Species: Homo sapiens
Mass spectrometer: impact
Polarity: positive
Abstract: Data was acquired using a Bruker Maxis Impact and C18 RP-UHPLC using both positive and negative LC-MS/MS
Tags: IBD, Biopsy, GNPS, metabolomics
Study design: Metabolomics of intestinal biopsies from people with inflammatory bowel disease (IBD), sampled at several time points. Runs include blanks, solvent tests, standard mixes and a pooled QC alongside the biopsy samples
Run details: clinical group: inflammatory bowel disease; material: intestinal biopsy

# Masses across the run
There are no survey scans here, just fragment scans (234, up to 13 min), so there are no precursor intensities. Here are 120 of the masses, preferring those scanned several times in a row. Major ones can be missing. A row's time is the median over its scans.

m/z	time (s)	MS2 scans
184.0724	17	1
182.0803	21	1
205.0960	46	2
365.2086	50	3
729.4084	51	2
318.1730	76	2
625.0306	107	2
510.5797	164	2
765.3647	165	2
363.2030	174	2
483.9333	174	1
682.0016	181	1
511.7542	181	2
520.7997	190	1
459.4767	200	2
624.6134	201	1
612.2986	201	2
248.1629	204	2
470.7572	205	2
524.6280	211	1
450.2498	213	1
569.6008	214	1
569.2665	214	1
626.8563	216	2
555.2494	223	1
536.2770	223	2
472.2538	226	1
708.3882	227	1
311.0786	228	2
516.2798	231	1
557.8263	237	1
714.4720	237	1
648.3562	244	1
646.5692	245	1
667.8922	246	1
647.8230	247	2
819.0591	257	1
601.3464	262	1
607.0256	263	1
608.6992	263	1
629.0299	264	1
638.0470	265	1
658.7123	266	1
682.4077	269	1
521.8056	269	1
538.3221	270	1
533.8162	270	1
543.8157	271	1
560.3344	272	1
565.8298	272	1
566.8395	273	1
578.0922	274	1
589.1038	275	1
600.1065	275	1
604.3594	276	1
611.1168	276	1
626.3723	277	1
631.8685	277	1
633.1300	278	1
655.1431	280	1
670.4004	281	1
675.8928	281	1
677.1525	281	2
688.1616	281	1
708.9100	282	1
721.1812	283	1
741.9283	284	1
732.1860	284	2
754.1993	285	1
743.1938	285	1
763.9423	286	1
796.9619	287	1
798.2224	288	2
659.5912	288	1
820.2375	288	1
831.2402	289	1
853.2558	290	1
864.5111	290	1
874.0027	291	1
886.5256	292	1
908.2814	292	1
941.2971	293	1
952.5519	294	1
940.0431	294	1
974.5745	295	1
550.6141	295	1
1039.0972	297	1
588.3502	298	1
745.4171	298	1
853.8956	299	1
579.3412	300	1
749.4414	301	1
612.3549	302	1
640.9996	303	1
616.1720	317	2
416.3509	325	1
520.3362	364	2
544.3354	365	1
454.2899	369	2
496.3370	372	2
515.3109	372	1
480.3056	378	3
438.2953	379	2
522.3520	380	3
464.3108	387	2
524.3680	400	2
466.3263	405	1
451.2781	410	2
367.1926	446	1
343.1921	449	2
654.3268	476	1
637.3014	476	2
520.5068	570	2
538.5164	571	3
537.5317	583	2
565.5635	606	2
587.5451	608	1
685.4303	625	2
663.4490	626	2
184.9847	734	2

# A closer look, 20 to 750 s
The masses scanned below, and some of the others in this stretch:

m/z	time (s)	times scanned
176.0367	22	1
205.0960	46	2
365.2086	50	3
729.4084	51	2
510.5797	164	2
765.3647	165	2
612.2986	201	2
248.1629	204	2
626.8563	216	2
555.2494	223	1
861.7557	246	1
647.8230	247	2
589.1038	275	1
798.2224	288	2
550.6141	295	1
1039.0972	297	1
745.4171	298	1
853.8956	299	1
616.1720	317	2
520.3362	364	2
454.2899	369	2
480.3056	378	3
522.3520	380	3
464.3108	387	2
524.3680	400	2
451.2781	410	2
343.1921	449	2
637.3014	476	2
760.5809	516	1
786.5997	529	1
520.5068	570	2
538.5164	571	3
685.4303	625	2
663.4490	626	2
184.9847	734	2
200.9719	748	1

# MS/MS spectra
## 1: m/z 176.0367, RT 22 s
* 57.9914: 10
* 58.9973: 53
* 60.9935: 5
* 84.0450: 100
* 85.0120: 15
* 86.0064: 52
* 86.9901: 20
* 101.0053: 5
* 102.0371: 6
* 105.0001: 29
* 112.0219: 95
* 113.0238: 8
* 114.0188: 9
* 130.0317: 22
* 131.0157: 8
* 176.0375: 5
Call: Composition C6H10NO3S+; not identified further. Class: Carboxylic acids and derivatives.
Annotated peaks: 57.9914 CNO2+ | 84.0450 C4H6NO+ | 86.0064 C3H4NS+ | 86.9901 C3H3OS+ | 101.0053 C4H5OS+ | 102.0371 C4H8NS+ | 105.0001 C3H5O2S+ | 112.0219 C5H6NS+ | 114.0188 C4H4NO3+ | 130.0317 C5H8NOS+ | 131.0157 C5H7O2S+ | 176.0375 precursor
Structure candidates for C6H9NO3S [M+H]+, most likely first: 0.26 2-acetyl-1,3-thiazolidine-4-carboxylic acid, CC(=O)C1NC(C(=O)O)CS1 | 0.05 O=CCC1NC(C(=O)O)CS1 (in silico) | 0.03 O=CC=CNC(CS)C(=O)O (in silico) | 0.66 not listed

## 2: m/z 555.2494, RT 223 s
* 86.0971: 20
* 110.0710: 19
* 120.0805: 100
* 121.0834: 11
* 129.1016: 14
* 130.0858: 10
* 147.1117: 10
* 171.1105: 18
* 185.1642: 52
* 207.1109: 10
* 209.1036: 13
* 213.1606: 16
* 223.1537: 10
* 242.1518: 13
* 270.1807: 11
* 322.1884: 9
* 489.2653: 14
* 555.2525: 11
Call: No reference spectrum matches. Formula: undetermined. Small ions: 147.1117 C6H15N2O2+, 130.0858 C6H12NO2+, 129.1016 C6H13N2O+, 120.0805 C8H10N+, 110.0710 C5H8N3+. Possible markers: 120.0805 (phenylalanine immonium), 110.0710 (histidine immonium).

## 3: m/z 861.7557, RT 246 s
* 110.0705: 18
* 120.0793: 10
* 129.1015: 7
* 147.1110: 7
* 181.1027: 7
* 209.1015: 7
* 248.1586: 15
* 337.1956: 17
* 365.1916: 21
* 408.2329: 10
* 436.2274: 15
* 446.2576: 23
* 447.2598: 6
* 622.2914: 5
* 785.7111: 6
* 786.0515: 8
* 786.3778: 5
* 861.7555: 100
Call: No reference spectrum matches. Formula: undetermined. Small ions: 129.1015 C6H13N2O+, 110.0705 C5H8N3+. Possible markers: 110.0705 (histidine immonium).

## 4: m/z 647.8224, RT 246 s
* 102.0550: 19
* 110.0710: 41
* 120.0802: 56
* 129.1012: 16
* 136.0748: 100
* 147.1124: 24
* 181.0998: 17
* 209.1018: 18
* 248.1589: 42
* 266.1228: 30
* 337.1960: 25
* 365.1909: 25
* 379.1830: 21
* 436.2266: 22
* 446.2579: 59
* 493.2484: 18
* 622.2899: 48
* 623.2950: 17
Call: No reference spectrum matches. Formula: undetermined. Small ions: 147.1124 C6H15N2O2+, 120.0802 C8H10N+, 110.0710 C5H8N3+, 102.0550 C4H8NO2+. Possible markers: 120.0802 (phenylalanine immonium), 110.0710 (histidine immonium).

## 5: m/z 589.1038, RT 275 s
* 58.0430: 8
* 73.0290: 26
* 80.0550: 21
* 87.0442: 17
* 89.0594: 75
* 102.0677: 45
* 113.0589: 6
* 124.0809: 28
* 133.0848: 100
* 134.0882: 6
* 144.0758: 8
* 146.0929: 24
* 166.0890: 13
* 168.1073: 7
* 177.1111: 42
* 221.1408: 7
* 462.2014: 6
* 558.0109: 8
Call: Ion C19H19F2N8O12+; neutral C19H18F2N8O12, RDBE 14; structure open.
Annotated peaks: 73.0290 C3H5O2+ | 87.0442 C4H7O2+ | 89.0594 C4H9O2+ | 113.0589 C6H9O2+

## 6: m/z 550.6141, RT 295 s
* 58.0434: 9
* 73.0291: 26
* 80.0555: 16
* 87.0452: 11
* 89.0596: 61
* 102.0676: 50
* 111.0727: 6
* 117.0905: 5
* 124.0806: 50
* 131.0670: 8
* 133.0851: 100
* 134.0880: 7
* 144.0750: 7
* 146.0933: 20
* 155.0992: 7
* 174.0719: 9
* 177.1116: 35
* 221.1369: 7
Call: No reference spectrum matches. Formula: undetermined. Small ions: 117.0905 C6H13O2+, 89.0596 C4H9O2+. Possible markers: 89.0596 (polyethylene glycol unit).

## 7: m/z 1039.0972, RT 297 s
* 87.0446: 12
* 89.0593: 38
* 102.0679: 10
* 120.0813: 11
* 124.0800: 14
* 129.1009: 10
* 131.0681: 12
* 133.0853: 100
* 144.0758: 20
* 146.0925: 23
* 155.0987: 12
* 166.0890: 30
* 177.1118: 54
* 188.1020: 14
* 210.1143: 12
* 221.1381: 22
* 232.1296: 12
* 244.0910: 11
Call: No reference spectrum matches. Formula: undetermined. Small ions: 89.0593 C4H9O2+. Possible markers: 89.0593 (polyethylene glycol unit).

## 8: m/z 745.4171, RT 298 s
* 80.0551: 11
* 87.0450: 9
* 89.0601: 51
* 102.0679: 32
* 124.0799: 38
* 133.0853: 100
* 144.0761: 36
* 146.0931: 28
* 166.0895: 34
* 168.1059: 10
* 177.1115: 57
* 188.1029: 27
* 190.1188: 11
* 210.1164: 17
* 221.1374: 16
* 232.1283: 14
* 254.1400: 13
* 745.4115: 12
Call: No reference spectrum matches. Formula: undetermined.

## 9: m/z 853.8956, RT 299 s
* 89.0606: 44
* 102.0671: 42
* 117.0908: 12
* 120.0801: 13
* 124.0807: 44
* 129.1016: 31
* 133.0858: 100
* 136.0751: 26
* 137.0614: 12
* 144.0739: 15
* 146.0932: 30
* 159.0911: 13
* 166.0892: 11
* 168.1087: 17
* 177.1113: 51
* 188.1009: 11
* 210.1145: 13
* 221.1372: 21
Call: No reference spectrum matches. Formula: undetermined. Small ions: 159.0911 C10H11N2+, 136.0751 C8H10NO+, 129.1016 C6H13N2O+, 120.0801 C8H10N+, 117.0908 C6H13O2+. Possible markers: 136.0751 (tyrosine immonium).

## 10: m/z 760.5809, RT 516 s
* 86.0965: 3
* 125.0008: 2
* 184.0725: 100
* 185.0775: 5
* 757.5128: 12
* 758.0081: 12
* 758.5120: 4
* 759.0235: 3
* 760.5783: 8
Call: PC 34:1, C42H82NO8P, [M+H]+; phosphatidylcholine by its class-specific fragments.
Annotated peaks: 184.0725 C5H15NO4P+ | 760.5783 precursor

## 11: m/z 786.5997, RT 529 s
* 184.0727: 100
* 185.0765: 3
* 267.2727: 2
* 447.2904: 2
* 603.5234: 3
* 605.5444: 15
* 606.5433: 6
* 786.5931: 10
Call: PC 36:2, C44H84NO8P, [M+H]+; phosphatidylcholine by its class-specific fragments.
Annotated peaks: 184.0727 C5H15NO4P+ | 606.5433 C38H72NO4+ | 786.5931 precursor

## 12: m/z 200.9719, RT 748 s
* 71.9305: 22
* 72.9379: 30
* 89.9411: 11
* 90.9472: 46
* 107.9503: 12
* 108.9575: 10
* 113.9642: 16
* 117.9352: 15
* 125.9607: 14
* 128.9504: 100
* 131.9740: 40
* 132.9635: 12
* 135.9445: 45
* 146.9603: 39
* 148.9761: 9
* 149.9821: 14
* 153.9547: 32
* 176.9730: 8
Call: Reads as inorganic or metal-containing ion.

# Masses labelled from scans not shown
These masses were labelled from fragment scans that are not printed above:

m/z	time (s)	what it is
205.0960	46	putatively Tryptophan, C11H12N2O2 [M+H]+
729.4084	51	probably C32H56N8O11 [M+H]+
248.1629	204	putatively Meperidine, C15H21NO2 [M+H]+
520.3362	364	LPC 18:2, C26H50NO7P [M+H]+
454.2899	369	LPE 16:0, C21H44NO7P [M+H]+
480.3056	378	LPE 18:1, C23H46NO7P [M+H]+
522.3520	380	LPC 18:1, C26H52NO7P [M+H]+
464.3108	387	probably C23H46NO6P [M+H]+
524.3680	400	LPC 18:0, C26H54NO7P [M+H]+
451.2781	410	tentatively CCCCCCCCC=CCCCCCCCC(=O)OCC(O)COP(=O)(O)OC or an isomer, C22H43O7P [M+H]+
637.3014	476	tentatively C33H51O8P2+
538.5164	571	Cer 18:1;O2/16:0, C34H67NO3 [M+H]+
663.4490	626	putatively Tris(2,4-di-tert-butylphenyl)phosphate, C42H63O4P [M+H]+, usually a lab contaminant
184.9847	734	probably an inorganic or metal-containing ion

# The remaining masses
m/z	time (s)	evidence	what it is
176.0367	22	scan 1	C6H10NO3S+
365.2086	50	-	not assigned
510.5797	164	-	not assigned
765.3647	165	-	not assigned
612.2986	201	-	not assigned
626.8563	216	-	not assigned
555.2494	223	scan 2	not assigned
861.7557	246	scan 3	not assigned
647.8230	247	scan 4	not assigned
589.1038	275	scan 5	C19H19F2N8O12+
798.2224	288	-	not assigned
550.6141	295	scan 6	not assigned
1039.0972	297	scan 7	not assigned
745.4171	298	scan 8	not assigned
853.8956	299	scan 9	not assigned
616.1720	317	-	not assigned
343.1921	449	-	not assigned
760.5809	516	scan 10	PC 34:1, C42H82NO8P [M+H]+
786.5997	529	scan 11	PC 36:2, C44H84NO8P [M+H]+
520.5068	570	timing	probably [M+H-H2O]+ of the molecule that gives 538.5164 (Cer 18:1;O2/16:0)
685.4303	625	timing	probably [M+Na]+ of the molecule that gives 663.4490 (putatively Tris(2,4-di-tert-butylphenyl)phosphate), usually a lab contaminant
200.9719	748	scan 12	probably an inorganic or metal-containing ion

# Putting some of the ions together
- At 571 s, 2 masses probably come from one molecule, Cer 18:1;O2/16:0 (C34H67NO3): 538.5164 [M+H]+ and 520.5068 [M+H-H2O]+.
- At 626 s, 2 masses probably come from one molecule, putatively Tris(2,4-di-tert-butylphenyl)phosphate (C42H63O4P), usually a lab contaminant: 663.4490 [M+H]+ and 685.4303 [M+Na]+.